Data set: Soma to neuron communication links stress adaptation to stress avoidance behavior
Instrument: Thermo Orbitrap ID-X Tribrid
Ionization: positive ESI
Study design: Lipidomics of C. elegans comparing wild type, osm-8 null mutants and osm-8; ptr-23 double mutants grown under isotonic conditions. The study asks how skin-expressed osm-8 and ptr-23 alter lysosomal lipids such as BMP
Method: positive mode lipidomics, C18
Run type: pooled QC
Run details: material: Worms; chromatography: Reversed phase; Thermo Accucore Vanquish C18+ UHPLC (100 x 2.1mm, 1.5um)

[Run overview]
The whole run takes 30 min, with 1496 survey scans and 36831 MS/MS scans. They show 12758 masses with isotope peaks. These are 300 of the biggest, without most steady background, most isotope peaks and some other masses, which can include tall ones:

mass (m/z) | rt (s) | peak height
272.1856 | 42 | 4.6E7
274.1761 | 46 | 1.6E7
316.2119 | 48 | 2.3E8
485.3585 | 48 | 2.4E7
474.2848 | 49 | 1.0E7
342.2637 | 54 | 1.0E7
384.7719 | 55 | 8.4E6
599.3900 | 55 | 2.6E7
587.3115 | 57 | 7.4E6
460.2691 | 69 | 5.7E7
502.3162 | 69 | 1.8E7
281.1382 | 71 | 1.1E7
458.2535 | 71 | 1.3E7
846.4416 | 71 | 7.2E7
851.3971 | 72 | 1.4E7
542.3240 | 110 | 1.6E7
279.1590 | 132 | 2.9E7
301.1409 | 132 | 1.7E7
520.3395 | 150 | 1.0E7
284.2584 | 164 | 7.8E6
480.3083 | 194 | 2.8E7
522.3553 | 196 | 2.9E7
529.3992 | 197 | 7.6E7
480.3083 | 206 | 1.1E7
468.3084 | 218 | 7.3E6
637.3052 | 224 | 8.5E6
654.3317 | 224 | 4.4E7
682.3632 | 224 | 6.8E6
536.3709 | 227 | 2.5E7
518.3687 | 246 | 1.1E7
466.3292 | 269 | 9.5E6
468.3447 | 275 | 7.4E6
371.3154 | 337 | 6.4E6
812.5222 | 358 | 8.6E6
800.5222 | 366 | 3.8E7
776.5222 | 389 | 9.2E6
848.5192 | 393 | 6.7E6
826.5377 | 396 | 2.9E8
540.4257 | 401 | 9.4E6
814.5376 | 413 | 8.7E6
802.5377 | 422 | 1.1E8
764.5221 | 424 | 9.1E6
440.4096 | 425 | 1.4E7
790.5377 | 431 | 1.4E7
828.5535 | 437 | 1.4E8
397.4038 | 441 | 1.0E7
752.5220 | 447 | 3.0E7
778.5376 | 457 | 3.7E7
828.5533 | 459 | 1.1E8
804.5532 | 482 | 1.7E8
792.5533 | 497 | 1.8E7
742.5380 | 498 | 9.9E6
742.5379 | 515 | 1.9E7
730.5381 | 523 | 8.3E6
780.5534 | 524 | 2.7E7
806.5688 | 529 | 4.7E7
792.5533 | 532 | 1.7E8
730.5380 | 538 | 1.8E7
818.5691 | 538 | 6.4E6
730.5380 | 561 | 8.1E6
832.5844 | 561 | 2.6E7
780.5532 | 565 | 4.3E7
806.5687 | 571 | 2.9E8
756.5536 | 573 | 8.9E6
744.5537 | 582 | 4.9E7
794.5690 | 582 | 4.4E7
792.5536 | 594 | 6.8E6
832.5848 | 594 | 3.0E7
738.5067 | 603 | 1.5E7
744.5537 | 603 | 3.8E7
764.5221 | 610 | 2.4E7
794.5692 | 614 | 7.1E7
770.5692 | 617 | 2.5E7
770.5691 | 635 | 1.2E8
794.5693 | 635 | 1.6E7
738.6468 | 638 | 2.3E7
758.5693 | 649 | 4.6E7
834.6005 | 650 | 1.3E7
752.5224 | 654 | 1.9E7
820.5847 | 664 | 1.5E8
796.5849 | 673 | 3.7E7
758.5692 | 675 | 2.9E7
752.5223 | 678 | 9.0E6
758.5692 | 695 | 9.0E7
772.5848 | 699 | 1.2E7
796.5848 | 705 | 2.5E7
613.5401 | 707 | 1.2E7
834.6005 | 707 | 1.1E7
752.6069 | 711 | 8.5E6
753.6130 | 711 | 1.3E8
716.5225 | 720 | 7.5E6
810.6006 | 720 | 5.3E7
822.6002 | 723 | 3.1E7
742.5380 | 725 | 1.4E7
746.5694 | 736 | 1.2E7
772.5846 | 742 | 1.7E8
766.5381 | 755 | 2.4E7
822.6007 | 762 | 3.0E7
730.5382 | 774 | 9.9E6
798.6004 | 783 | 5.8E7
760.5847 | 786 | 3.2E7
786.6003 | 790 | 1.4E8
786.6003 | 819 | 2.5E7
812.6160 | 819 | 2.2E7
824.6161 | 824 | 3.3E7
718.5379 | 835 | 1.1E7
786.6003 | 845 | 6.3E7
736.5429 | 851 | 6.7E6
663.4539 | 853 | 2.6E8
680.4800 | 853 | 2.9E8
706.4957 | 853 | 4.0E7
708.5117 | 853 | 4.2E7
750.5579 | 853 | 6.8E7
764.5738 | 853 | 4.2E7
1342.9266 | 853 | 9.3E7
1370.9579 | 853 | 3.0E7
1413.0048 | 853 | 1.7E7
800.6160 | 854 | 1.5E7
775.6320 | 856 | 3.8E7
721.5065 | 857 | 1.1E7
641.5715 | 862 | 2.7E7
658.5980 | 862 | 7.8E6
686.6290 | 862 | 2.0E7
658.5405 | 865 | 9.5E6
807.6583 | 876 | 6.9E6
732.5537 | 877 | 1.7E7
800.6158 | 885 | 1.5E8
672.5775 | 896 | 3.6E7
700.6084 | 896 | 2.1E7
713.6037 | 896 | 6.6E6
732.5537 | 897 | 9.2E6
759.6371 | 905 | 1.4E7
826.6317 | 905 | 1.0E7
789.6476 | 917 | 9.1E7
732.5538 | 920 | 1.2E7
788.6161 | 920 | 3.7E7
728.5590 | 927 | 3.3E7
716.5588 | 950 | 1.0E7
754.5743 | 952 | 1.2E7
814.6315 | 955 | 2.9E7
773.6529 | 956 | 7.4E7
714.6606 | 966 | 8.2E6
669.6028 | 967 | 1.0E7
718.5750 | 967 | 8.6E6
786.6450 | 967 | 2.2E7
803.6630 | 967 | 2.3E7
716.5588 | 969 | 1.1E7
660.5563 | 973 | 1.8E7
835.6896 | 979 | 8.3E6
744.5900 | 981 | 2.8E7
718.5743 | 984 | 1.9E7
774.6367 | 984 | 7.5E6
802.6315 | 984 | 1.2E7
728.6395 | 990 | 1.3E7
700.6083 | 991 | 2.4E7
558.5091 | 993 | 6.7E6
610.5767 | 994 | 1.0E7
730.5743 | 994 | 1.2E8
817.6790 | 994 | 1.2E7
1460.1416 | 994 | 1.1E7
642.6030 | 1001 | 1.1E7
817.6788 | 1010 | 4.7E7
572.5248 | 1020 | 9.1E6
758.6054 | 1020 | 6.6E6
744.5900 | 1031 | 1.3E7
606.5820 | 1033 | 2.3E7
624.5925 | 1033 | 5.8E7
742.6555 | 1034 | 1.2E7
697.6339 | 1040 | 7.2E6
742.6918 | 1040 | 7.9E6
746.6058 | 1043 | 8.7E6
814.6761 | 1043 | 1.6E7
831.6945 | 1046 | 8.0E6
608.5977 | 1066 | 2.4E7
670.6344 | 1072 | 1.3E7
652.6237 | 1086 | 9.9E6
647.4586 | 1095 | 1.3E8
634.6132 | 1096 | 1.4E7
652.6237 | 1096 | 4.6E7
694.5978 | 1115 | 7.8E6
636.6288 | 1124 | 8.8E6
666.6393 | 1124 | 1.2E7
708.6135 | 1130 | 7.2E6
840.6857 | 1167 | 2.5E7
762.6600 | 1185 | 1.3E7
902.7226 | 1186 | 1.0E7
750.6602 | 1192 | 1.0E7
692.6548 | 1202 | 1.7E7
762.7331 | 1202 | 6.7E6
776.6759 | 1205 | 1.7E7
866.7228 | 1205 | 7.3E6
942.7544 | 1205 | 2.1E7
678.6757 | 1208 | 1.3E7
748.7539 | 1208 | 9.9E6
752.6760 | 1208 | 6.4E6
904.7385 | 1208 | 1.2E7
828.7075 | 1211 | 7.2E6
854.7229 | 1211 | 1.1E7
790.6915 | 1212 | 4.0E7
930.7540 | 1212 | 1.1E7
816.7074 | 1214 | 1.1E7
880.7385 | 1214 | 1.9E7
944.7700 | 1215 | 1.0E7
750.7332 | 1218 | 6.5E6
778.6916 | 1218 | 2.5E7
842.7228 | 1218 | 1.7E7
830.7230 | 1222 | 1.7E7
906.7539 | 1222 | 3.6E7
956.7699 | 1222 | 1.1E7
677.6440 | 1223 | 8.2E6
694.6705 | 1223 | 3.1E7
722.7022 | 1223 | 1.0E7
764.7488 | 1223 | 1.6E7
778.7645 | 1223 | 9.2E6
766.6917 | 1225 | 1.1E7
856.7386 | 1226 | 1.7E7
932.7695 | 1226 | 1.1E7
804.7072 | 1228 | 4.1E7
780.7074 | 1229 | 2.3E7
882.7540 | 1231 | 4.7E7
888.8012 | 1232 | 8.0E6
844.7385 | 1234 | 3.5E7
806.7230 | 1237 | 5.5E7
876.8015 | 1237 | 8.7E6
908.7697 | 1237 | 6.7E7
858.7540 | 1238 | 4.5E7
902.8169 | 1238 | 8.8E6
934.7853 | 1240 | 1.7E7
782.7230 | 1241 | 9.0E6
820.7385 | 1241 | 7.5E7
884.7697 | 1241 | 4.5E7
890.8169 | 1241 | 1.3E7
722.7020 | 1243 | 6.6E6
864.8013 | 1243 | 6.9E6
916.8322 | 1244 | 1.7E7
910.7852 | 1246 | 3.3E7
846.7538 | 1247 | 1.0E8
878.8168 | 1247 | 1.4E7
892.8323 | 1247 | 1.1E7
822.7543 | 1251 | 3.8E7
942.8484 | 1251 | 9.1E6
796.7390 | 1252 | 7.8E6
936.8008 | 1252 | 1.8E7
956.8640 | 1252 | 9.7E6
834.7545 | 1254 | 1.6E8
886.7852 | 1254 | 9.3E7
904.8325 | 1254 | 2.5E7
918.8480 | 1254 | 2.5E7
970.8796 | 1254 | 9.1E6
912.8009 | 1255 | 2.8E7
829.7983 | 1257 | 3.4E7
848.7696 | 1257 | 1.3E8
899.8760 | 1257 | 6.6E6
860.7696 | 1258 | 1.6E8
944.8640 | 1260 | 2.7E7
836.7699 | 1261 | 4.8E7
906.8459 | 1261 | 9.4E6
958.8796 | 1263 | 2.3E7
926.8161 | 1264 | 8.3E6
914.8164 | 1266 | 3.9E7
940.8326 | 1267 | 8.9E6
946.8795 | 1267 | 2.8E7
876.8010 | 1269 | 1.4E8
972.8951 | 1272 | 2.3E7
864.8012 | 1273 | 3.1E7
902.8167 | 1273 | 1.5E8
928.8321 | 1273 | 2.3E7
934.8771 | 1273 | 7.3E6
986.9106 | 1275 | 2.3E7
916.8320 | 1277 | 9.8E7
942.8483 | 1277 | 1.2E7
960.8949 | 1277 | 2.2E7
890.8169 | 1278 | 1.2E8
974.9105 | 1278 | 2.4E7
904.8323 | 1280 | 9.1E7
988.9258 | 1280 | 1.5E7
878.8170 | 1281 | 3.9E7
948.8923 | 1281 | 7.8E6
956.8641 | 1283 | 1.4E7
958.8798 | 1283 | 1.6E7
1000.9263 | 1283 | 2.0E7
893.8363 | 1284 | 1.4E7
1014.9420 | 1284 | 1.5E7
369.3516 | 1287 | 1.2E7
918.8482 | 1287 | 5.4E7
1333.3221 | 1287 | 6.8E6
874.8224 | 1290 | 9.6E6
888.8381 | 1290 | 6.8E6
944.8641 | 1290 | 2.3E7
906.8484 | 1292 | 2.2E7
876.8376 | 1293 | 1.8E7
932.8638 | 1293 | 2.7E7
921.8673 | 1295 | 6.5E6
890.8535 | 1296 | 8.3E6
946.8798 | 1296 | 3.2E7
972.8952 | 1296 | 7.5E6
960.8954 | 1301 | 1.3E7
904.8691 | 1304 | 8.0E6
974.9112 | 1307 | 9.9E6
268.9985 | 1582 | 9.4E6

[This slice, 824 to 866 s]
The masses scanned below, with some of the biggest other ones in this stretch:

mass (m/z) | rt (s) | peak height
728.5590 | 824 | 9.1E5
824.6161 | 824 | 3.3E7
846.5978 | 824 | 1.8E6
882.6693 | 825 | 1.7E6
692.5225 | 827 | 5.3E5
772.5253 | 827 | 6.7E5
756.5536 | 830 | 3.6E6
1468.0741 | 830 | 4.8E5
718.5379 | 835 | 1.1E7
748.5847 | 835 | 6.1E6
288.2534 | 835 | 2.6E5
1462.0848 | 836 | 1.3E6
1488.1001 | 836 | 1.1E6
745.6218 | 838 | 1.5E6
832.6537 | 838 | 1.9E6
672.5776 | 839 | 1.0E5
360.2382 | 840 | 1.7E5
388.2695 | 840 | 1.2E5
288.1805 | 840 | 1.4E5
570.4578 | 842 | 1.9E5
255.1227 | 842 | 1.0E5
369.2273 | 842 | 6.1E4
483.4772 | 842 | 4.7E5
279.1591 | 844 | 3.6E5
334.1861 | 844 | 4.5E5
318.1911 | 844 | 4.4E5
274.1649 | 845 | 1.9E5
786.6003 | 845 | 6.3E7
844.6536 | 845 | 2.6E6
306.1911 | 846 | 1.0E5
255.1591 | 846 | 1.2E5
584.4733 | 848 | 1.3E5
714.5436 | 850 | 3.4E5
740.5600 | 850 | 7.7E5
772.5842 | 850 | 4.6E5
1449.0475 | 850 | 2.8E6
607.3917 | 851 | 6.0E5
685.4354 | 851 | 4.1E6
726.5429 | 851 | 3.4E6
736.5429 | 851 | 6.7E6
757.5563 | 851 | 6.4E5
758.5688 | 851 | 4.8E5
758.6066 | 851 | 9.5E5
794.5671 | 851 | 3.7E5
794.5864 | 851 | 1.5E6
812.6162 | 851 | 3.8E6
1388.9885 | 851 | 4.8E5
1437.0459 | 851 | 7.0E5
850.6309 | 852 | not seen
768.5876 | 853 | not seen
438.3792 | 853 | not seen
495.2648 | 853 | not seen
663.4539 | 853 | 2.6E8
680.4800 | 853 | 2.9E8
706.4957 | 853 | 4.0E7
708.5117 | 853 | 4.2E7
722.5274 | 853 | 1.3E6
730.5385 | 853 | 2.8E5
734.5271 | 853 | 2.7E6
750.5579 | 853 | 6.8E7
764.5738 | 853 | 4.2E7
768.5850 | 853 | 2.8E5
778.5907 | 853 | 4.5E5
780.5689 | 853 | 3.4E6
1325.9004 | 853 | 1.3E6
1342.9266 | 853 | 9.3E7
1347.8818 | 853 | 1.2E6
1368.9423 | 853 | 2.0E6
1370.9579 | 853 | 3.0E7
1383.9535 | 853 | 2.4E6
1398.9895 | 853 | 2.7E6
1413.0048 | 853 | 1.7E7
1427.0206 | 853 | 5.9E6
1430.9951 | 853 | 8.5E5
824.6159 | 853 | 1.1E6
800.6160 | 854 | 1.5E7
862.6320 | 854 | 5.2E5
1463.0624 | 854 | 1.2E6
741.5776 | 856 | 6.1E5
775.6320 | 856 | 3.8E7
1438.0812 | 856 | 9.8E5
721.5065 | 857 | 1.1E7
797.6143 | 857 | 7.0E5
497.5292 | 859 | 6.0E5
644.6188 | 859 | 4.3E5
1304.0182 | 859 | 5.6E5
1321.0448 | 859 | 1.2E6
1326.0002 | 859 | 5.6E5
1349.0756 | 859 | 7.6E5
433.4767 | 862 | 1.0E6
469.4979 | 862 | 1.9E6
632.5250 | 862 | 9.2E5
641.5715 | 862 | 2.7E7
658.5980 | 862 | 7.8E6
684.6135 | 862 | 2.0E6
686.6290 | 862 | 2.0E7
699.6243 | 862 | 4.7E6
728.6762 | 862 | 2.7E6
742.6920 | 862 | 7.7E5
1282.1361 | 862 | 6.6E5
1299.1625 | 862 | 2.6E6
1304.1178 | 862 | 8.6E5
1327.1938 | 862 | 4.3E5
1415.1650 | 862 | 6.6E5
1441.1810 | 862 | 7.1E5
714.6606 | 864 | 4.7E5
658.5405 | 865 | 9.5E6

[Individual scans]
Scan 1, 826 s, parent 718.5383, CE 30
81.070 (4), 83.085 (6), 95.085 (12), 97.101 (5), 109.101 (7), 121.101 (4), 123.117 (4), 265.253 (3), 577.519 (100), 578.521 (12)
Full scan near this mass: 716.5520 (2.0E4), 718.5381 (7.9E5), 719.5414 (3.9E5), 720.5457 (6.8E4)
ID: Lipid: PE 34:1 (C39H76NO8P, [M+H]+). Only the total of carbons and double bonds is known.
Fragment ions: m/z 577.519 C37H69O4+ loss of C2H8NO4P; m/z 123.117 C9H15+; m/z 109.101 C8H13+; m/z 97.101 C7H13+; m/z 95.085 C7H11+; m/z 83.085 C6H11+; m/z 81.070 C6H9+

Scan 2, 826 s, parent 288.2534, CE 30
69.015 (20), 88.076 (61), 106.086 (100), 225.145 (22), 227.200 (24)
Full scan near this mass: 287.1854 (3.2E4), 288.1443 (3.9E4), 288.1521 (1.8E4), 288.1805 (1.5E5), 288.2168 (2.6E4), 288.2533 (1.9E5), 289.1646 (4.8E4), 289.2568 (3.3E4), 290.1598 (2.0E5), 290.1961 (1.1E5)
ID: Lauryl diethanolamide, CCCCCCCCCCCC(=O)N(CCO)CCO or a close isomer (C16H33NO3, [M+H]+). Confidence 0.97. Class: Fatty Acyls.
Structure candidates for C16H33NO3 [M+H]+, most likely first: 0.16 Lauryl diethanolamide, CCCCCCCCCCCC(=O)N(CCO)CCO; 0.84 something else
Fragment ions: m/z 227.200 C14H27O2+ loss of C2H7NO; m/z 106.086 C4H12NO2+ loss of C12H22O; m/z 88.076 C4H10NO+

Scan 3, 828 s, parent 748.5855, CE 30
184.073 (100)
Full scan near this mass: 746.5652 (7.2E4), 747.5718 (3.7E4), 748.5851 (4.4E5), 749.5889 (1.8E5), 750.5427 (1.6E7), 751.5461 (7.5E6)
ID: Likely formula C41H82NO8P ([M+H]+, ion C41H83NO8P+). Confidence 0.98.
Fragment ions: m/z 184.073 C5H15NO4P+

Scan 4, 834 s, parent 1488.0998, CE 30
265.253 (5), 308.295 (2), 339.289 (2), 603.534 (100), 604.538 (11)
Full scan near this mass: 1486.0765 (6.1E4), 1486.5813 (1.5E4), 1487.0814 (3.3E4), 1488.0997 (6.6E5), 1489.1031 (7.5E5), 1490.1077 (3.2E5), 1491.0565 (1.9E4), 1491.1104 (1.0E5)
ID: Tentative composition C82H157N2O16P2+. This ion alone may not settle the call. Much of the strong signal is not assigned to this ion.

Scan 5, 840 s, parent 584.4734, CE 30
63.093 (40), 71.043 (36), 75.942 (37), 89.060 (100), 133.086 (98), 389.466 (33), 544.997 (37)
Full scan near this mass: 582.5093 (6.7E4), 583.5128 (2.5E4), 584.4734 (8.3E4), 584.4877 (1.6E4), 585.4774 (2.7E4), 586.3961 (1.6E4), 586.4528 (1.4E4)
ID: Tentative composition C30H66NO9+. Confidence 0.69.
Structure candidates for C30H62O9 [M+NH4]+, most likely first: 0.42 CCCCCCCCCCCCCCOCCOCCOCCOCCOCCOCCOCCOCCO; 0.58 something else
Fragment ions: m/z 133.086 C6H13O3+; m/z 89.060 C4H9O2+

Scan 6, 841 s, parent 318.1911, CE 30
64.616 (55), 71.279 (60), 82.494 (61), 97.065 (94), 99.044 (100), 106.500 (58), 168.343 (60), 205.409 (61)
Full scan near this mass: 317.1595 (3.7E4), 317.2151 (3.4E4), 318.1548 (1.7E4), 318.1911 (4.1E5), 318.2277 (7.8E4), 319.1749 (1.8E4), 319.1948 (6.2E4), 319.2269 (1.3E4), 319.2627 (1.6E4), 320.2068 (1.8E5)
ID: Tentative composition C15H28NO6+. Much of the strong signal is not assigned to this ion.

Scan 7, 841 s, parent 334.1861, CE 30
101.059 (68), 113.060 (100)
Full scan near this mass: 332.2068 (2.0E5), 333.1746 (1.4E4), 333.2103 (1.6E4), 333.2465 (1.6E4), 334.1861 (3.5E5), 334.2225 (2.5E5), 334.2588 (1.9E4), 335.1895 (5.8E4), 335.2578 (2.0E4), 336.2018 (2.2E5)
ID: Tentative composition C15H28NO7+. A better scan would help confirm this. Confidence 0.89.
Fragment ions: m/z 113.060 C6H9O2+; m/z 101.059 C5H9O2+

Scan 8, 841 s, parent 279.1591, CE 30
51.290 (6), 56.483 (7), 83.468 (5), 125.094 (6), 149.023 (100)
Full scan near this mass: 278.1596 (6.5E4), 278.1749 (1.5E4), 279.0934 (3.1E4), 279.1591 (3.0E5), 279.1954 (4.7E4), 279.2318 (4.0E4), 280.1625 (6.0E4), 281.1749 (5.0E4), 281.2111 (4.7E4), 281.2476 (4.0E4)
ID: The ion is C16H23O4+. A better scan would help confirm this. Confidence 0.98.
Structure candidates for C16H22O4 [M+H]+, most likely first: 0.23 Dibutyl phthalate, CCCCOC(=O)c1ccccc1C(=O)OCCCC; 0.04 Diisobutyl phthalate, CC(C)COC(=O)c1ccccc1C(=O)OCC(C)C; 0.03 Octyl hydrogen phthalate, CCCCCCCCOC(=O)c1ccccc1C(=O)O; 0.70 something else
Fragment ions: m/z 149.023 C8H5O3+ loss of C8H18O

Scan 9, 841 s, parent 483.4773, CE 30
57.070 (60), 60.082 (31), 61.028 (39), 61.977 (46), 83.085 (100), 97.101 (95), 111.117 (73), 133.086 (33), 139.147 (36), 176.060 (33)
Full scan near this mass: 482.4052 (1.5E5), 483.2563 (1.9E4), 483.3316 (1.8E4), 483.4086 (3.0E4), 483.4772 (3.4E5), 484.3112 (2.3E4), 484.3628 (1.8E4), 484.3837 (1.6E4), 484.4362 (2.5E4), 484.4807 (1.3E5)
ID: Tentative composition C31H63O3+. A better scan would help confirm this. Confidence 0.84.
Fragment ions: m/z 139.147 C10H19+; m/z 111.117 C8H15+; m/z 97.101 C7H13+; m/z 83.085 C6H11+; m/z 61.028 C2H5O2+; m/z 57.070 C4H9+

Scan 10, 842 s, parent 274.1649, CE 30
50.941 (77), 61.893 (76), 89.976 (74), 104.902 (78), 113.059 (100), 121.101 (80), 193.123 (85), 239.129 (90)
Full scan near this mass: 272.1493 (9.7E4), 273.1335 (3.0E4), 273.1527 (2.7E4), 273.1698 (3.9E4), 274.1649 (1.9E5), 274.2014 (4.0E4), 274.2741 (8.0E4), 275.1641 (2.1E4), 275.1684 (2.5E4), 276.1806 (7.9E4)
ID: Tentative composition C13H24NO5+.

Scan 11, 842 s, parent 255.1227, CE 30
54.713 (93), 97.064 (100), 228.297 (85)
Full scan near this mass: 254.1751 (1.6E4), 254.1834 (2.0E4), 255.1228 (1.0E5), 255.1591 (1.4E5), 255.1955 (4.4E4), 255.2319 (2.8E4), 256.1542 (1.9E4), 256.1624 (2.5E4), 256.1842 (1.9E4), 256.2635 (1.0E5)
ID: Tentative composition C13H19O5+. A better scan would help confirm this. Much of the strong signal is not assigned to this ion. The spectrum may be mixed.

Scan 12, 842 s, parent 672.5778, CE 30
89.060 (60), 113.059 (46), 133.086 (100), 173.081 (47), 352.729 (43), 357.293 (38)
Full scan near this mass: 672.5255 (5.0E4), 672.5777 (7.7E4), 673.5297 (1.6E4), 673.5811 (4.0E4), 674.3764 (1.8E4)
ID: Likely formula C39H74O7 ([M+NH4]+, ion C39H78NO7+). A better scan would help confirm this. Confidence 0.71.
Fragment ions: m/z 173.081 C8H13O4+; m/z 113.059 C6H9O2+

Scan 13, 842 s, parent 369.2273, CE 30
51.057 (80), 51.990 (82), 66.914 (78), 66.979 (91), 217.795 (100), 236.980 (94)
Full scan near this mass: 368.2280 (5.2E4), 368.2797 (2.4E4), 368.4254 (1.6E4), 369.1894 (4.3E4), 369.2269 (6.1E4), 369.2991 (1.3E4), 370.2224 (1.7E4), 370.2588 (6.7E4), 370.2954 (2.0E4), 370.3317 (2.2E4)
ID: Tentative composition C20H33O6+. This ion alone may not settle the call. Much of the strong signal is not assigned to this ion.

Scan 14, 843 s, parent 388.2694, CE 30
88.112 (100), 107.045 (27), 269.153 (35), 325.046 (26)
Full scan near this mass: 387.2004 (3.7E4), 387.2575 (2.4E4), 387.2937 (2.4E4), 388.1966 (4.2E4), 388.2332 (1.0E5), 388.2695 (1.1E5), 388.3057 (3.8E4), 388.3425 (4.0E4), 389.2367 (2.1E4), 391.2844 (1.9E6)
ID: Tentative composition C20H38NO6+. A better scan would help confirm this. Confidence 0.88. The spectrum may be mixed.
Fragment ions: m/z 88.112 C5H14N+

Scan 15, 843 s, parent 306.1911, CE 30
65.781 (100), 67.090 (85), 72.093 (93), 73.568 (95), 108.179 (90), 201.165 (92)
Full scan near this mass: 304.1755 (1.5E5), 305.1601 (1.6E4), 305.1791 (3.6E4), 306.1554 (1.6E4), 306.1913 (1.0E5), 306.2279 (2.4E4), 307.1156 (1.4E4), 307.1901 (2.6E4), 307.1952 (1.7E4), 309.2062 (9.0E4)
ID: Tentative composition C14H28NO6+. A better scan would help confirm this. Much of the strong signal is not assigned to this ion.

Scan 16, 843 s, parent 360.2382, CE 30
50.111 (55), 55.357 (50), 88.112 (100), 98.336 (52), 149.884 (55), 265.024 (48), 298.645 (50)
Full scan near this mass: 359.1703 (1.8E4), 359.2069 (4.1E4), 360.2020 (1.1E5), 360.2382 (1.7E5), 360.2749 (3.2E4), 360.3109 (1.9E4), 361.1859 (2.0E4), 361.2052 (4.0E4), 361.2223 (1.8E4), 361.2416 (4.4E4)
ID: Tentative composition C18H34NO6+. A better scan would help confirm this. Much of the strong signal is not assigned to this ion.

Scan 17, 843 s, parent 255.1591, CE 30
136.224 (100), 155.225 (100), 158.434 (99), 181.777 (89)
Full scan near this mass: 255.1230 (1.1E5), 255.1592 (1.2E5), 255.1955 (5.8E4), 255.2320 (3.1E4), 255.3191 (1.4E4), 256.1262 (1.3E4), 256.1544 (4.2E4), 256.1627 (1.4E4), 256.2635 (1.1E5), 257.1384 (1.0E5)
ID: Tentative composition C14H23O4+. A better scan would help confirm this. Much of the strong signal is not assigned to this ion. The spectrum may be mixed.

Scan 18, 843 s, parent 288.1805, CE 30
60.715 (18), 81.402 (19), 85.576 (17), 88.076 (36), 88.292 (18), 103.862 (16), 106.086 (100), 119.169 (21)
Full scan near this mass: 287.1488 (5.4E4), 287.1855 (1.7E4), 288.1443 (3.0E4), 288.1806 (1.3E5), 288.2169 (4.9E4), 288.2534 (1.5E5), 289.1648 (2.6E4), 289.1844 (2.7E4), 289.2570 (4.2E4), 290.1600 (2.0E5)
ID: The ion is C14H26NO5+. Confidence 0.93. The spectrum may be mixed.
Fragment ions: m/z 106.086 C4H12NO2+ loss of C10H14O3; m/z 88.076 C4H10NO+

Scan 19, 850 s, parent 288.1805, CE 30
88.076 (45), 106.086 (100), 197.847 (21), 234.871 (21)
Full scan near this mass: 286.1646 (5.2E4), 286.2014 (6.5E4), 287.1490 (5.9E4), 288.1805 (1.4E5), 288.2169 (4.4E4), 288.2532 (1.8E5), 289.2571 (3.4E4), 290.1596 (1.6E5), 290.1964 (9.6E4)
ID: The ion is C14H26NO5+. Confidence 0.93.
Fragment ions: m/z 106.086 C4H12NO2+ loss of C10H14O3; m/z 88.076 C4H10NO+

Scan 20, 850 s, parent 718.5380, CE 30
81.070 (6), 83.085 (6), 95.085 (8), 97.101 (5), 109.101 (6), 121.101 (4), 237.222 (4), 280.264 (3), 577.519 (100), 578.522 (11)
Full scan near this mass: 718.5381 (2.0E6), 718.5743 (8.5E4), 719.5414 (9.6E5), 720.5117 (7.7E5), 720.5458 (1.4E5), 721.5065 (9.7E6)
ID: Lipid: PE 34:1 (C39H76NO8P, [M+H]+).
Fragment ions: m/z 577.519 C37H69O4+ loss of C2H8NO4P; m/z 237.222 C16H29O+; m/z 121.101 C9H13+; m/z 109.101 C8H13+; m/z 97.101 C7H13+; m/z 95.085 C7H11+; m/z 83.085 C6H11+; m/z 81.070 C6H9+

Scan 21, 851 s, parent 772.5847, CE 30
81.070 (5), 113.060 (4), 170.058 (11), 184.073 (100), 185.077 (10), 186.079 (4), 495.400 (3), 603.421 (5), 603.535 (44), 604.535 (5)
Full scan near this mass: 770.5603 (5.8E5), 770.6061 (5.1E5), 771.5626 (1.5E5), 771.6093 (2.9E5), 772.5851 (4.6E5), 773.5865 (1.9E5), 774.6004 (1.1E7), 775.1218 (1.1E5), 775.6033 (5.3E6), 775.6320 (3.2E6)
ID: The ion is C43H83NO8P+. Confidence 0.99.
Fragment ions: m/z 603.535 C39H71O4+ loss of C4H12NO4P; m/z 184.073 C5H15NO4P+; m/z 170.058 C4H13NO4P+; m/z 113.060 C6H9O2+; m/z 81.070 C6H9+

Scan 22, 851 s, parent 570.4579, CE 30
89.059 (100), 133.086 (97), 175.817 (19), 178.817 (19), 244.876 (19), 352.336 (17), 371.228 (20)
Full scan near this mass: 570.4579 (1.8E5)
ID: Likely formula C29H60O9 ([M+NH4]+, ion C29H64NO9+). Confidence 0.91. Class: Organooxygen compounds.
Structure candidates for C29H60O9 [M+NH4]+, most likely first: 0.26 CCCCCCCCCCCC(C)OCCOCCOCCOCCOCCOCCOCCOCCO; 0.14 CCCCCCCCCCCCCOCCOCCOCCOCCOCCOCCOCCOCCO; 0.04 CCCCCCCCCCC(CC)OCCOCCOCCOCCOCCOCCOCCOCCO (in silico); 0.03 CCCCCCC(CCCCCC)OCCOCCOCCOCCOCCOCCOCCOCCO (in silico); 0.53 something else
Fragment ions: m/z 133.086 C6H13O3+; m/z 89.059 C4H9O2+

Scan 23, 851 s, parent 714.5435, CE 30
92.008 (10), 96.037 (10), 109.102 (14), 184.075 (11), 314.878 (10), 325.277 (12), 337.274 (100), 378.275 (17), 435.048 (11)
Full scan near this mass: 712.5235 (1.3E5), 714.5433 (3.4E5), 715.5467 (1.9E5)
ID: The ion is C40H77NO7P+. Confidence 1.00. Class: Glycerophospholipids.
Fragment ions: m/z 378.275 C19H41NO4P+; m/z 337.274 C21H37O3+; m/z 325.277 C23H35N+•; m/z 184.075 C12H10NO+; m/z 109.102 C8H13+

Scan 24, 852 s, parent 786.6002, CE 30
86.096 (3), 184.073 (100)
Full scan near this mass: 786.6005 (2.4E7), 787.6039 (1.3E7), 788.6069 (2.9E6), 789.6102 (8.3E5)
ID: The ion is C44H85NO8P+. Confidence 1.00.
Fragment ions: m/z 184.073 C5H15NO4P+

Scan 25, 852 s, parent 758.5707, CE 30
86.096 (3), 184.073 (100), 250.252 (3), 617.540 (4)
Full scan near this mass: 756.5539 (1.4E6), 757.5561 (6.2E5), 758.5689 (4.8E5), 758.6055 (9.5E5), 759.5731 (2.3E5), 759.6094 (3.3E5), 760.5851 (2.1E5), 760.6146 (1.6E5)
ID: Lipid PC 34:2 (C42H80NO8P, [M+H]+); chains and positions are not fixed. Confidence 0.99.
Fragment ions: m/z 184.073 C5H15NO4P+

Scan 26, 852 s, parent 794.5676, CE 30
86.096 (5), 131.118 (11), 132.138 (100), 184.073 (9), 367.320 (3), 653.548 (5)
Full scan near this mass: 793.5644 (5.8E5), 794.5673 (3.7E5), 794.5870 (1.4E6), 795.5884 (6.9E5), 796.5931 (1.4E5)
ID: The ion is C43H82NNaO8P+. This ion alone may not settle the call. Confidence 0.96.
Fragment ions: m/z 132.138 C7H18NO+; m/z 86.096 C5H12N+

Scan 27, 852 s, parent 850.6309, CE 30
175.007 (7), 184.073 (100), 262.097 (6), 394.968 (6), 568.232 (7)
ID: The ion is C49H89NO8P+. Confidence 0.90.
Fragment ions: m/z 184.073 C5H15NO4P+

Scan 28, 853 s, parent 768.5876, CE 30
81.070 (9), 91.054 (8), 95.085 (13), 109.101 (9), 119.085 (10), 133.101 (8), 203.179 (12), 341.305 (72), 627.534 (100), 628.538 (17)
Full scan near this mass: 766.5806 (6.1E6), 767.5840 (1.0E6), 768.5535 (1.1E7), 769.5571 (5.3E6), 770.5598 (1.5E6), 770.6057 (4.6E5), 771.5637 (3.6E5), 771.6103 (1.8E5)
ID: Low-mass fragments fit 133.101 C10H13+, 119.085 C9H11+, 109.101 C8H13+, 95.085 C7H11+, 91.054 C7H7+, 81.070 C6H9+. No formula scored well. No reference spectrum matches.

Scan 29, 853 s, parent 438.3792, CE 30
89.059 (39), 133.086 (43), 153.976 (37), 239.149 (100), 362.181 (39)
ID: Tentative composition C23H52NO6+. Confidence 0.71.
Fragment ions: m/z 239.149 C10H23O6+ loss of C13H29N

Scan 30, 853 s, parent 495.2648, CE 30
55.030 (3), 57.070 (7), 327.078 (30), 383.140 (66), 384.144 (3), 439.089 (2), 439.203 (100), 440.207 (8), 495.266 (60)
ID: The ion is C30H40O4P+. Possibly formed in the source. Confidence 1.00.
Fragment ions: m/z 495.266 precursor; m/z 439.203 C26H32O4P+ loss of C4H8; m/z 383.140 C22H24O4P+ loss of C8H16; m/z 327.078 C18H16O4P+ loss of C12H24; m/z 57.070 C4H9+

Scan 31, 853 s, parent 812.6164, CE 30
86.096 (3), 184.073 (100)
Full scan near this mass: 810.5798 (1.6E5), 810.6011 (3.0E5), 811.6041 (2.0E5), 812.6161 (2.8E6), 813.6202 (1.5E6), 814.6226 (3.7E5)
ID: Lipid PC 38:3 (C46H86NO8P, [M+H]+); chains and positions are not fixed. Confidence 0.96.
Fragment ions: m/z 184.073 C5H15NO4P+

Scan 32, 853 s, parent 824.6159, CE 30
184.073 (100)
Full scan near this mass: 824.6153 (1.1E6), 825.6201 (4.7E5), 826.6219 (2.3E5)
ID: Likely formula C47H86NO8P ([M+H]+, ion C47H87NO8P+). Confidence 0.99.
Fragment ions: m/z 184.073 C5H15NO4P+

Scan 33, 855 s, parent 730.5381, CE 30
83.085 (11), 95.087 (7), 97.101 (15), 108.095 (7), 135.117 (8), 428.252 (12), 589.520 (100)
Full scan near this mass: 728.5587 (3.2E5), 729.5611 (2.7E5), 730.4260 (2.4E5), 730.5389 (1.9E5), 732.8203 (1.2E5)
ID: Likely formula C40H76NO8P ([M+H]+, ion C40H77NO8P+). Confidence 0.98.
Fragment ions: m/z 135.117 C10H15+; m/z 97.101 C7H13+; m/z 83.085 C6H11+

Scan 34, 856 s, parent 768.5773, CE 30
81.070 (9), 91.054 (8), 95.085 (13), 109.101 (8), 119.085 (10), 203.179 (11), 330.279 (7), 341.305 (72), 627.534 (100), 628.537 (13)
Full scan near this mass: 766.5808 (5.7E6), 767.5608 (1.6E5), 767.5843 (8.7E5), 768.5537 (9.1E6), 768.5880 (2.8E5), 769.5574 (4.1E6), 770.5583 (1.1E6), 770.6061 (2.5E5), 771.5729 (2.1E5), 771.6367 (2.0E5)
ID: Level 4: C40H83NO10P+.
Fragment ions: m/z 341.305 C21H41O3+; m/z 330.279 C22H36NO+; m/z 203.179 C15H23+; m/z 119.085 C9H11+; m/z 109.101 C8H13+; m/z 95.085 C7H11+; m/z 91.054 C7H7+; m/z 81.070 C6H9+

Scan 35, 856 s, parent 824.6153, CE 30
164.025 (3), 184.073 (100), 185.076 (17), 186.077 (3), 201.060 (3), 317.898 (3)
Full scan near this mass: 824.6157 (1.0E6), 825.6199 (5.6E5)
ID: The ion is C47H87NO8P+. Confidence 1.00.
Fragment ions: m/z 184.073 C5H15NO4P+

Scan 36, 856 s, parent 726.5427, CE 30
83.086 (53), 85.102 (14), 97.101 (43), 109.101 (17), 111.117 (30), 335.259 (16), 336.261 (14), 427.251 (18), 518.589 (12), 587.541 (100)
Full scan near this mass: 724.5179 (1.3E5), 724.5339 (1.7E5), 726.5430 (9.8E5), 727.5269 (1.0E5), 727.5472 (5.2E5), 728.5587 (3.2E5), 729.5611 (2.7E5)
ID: Likely formula C41H76NO7P ([M+H]+, ion C41H77NO7P+). Confidence 0.91.
Fragment ions: m/z 335.259 C24H33N+•; m/z 111.117 C8H15+; m/z 109.101 C8H13+; m/z 97.101 C7H13+; m/z 85.102 C6H13+; m/z 83.086 C6H11+

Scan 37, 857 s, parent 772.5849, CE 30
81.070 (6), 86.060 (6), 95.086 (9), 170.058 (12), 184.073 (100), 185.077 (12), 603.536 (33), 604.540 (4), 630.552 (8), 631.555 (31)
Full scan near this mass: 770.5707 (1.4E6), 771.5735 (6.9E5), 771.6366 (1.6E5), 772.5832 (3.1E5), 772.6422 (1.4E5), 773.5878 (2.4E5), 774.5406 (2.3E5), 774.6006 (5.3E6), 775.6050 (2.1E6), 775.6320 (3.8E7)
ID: The ion is C43H83NO8P+. Confidence 0.98.
Fragment ions: m/z 603.536 C42H69NO+•; m/z 184.073 C5H15NO4P+; m/z 170.058 C4H13NO4P+; m/z 95.086 C7H11+; m/z 86.060 C4H8NO+; m/z 81.070 C6H9+

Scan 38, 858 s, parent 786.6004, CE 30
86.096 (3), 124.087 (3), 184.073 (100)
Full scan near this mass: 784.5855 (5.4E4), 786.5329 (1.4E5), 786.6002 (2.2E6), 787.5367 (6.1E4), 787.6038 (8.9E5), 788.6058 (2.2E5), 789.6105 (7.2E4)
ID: Fragments are those of a phosphatidylcholine. Mass fits PC 36:2, C44H84NO8P, as [M+H]+.
Fragment ions: m/z 184.073 C5H15NO4P+

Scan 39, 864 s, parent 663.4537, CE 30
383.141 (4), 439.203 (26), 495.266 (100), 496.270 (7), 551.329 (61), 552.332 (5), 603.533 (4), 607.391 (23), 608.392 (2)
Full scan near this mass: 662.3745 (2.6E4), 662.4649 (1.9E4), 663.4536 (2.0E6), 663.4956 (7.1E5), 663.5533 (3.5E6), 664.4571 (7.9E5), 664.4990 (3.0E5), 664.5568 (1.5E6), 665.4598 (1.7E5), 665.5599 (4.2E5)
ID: Neutral formula C42H63O4P ([M+H]+); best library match Tris(2,4-di-tert-butylphenyl)phosphate, SMILES CC(C)(C)c1ccc(OP(=O)(Oc2ccc(C(C)(C)C)cc2C(C)(C)C)Oc2ccc(C(C)(C)C)cc2C(C)(C)C)c(C(C)(C)C)c1.
Fragment ions: m/z 607.391 C38H56O4P+ loss of C4H8; m/z 551.329 C34H48O4P+ loss of C8H16; m/z 495.266 C30H40O4P+ loss of C12H24; m/z 439.203 C26H32O4P+; m/z 383.141 C22H24O4P+

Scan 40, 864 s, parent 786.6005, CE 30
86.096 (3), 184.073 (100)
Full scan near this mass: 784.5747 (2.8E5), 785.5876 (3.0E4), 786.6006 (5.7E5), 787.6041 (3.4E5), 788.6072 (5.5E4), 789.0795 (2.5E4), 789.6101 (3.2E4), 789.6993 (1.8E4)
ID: The ion is C44H85NO8P+. Confidence 1.00.
Fragment ions: m/z 184.073 C5H15NO4P+

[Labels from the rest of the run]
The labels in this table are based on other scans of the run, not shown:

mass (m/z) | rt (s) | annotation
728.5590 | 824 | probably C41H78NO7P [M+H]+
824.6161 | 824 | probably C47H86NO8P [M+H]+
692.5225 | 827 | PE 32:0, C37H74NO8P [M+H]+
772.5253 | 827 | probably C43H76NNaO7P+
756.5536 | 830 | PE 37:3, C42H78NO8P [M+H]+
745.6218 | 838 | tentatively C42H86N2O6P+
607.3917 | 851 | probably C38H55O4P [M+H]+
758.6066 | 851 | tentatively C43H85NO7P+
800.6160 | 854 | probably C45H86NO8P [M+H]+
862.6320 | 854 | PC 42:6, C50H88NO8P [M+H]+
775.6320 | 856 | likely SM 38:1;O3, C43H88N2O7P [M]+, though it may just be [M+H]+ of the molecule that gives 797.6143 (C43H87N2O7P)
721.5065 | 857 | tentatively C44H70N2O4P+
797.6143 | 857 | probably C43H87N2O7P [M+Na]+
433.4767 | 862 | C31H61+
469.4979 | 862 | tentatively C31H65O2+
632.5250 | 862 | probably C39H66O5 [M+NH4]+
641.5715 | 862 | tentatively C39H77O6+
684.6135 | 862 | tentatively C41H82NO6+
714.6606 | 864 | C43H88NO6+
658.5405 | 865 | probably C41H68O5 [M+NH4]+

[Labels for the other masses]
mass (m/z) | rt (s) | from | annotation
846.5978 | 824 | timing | probably [M+Na]+ of the molecule that gives 824.6161 (C47H86NO8P)
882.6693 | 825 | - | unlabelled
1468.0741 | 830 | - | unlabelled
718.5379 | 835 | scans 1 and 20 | PE 34:1, C39H76NO8P [M+H]+
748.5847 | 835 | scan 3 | probably C41H82NO8P [M+H]+
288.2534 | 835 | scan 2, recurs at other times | Lauryl diethanolamide or an isomer, C16H33NO3 [M+H]+, usually a lab contaminant (perhaps background, or a peak's tail)
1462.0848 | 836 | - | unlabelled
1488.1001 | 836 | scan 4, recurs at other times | tentatively C82H157N2O16P2+ (the spectrum may be mixed) (perhaps background, or a peak's tail)
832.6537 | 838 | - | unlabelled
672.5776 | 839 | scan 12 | probably C39H74O7 [M+NH4]+
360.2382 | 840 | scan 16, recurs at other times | tentatively C18H34NO6+ (the spectrum may be mixed) (perhaps background, or a peak's tail)
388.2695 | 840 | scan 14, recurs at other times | tentatively C20H38NO6+ (the spectrum may be mixed) (perhaps background, or a peak's tail)
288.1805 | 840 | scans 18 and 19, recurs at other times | C14H26NO5+ (the spectrum may be mixed) (perhaps background, or a peak's tail)
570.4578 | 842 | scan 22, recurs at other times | probably C29H60O9 [M+NH4]+ (perhaps background, or a peak's tail)
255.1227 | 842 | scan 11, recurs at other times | tentatively C13H19O5+ (the spectrum may be mixed) (perhaps background, or a peak's tail)
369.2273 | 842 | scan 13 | tentatively C20H33O6+ (the spectrum may be mixed)
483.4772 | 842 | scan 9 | tentatively C31H63O3+
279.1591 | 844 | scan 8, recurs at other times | probably C16H23O4+ (perhaps background, or a peak's tail)
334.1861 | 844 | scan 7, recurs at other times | tentatively C15H28NO7+ (perhaps background, or a peak's tail)
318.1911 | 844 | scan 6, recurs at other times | tentatively C15H28NO6+ (the spectrum may be mixed) (perhaps background, or a peak's tail)
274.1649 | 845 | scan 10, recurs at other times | tentatively C13H24NO5+ (perhaps background, or a peak's tail)
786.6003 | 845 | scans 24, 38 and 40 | PC 36:2, C44H84NO8P [M+H]+
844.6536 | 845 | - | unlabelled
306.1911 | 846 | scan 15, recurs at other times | tentatively C14H28NO6+ (the spectrum may be mixed) (perhaps background, or a peak's tail)
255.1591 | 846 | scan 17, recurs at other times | tentatively C14H23O4+ (the spectrum may be mixed) (perhaps background, or a peak's tail)
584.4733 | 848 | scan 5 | tentatively C30H66NO9+
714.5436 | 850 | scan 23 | C40H77NO7P+
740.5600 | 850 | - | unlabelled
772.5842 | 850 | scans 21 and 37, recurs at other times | C43H83NO8P+ (perhaps background, or a peak's tail)
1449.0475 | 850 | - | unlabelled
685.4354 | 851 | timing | probably [M+Na]+ of the molecule that gives 663.4539 (putatively Tris(2,4-di-tert-butylphenyl)phosphate), usually a lab contaminant
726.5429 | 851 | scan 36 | probably C41H76NO7P [M+H]+
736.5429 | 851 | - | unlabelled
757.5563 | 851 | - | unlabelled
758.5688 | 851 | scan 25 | PC 34:2, C42H80NO8P [M+H]+
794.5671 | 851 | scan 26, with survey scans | probably an isotope peak of 793.5644, and not the ion that its scan alone suggests
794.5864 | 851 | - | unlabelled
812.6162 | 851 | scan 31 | PC 38:3, C46H86NO8P [M+H]+
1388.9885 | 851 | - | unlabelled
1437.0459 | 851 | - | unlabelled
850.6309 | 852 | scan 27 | C49H89NO8P+ (not in the survey scan, so doubtful)
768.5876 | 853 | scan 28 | unlabelled
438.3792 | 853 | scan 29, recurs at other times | tentatively C23H52NO6+ (not in the survey scan, so doubtful) (perhaps background, or a peak's tail)
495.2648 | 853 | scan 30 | C30H40O4P+ (not in the survey scan, so doubtful)
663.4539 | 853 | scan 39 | putatively Tris(2,4-di-tert-butylphenyl)phosphate, C42H63O4P [M+H]+, usually a lab contaminant
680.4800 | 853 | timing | probably [M+NH4]+ of the molecule that gives 663.4539 (putatively Tris(2,4-di-tert-butylphenyl)phosphate), usually a lab contaminant
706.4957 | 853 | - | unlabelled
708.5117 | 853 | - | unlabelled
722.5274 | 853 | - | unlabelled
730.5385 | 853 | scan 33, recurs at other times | probably C40H76NO8P [M+H]+ (perhaps background, or a peak's tail)
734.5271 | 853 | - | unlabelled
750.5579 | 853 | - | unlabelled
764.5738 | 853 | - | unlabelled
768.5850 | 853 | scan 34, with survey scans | probably an isotope peak of 764.5738, and not the ion that its scan alone suggests
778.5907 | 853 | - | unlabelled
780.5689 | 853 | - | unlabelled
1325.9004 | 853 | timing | probably [2M+H]+ of the molecule that gives 663.4539 (putatively Tris(2,4-di-tert-butylphenyl)phosphate), usually a lab contaminant
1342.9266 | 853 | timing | probably [2M+NH4]+ of the molecule that gives 663.4539 (putatively Tris(2,4-di-tert-butylphenyl)phosphate), usually a lab contaminant
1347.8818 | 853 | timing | probably [2M+Na]+ of the molecule that gives 663.4539 (putatively Tris(2,4-di-tert-butylphenyl)phosphate), usually a lab contaminant
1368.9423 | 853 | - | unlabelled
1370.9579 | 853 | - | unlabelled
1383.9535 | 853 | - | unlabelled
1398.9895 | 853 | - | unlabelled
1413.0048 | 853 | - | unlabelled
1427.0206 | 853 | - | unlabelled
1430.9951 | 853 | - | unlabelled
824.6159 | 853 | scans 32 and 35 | probably C47H86NO8P [M+H]+
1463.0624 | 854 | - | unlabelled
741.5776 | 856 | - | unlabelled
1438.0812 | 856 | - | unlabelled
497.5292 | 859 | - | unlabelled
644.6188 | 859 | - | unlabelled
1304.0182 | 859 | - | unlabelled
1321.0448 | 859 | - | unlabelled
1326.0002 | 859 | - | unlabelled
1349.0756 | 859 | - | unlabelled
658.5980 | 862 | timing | probably [M+NH4]+ of the molecule that gives 641.5715 (tentatively C39H76O6)
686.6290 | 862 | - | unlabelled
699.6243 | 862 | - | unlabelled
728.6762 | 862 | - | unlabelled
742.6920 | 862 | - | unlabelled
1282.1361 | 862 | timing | probably [2M+H]+ of the molecule that gives 641.5715 (tentatively C39H76O6)
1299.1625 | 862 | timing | probably [2M+NH4]+ of the molecule that gives 641.5715 (tentatively C39H76O6)
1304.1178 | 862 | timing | probably [2M+Na]+ of the molecule that gives 641.5715 (tentatively C39H76O6)
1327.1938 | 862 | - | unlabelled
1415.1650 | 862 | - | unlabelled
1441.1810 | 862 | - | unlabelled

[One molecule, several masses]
- At 824 s, 2 masses probably come from one molecule, C47H86NO8P: 824.6161 [M+H]+ and 846.5978 [M+Na]+.
- At 853 s, 6 masses probably come from one molecule, putatively Tris(2,4-di-tert-butylphenyl)phosphate (C42H63O4P), usually a lab contaminant: 663.4539 [M+H]+, 685.4354 [M+Na]+, 680.4800 [M+NH4]+, 1325.9004 [2M+H]+, 1347.8818 [2M+Na]+ and 1342.9266 [2M+NH4]+.
- At 862 s, 5 masses probably come from one molecule, C39H76O6: 641.5715 [M+H]+, 658.5980 [M+NH4]+, 1282.1361 [2M+H]+, 1304.1178 [2M+Na]+ and 1299.1625 [2M+NH4]+.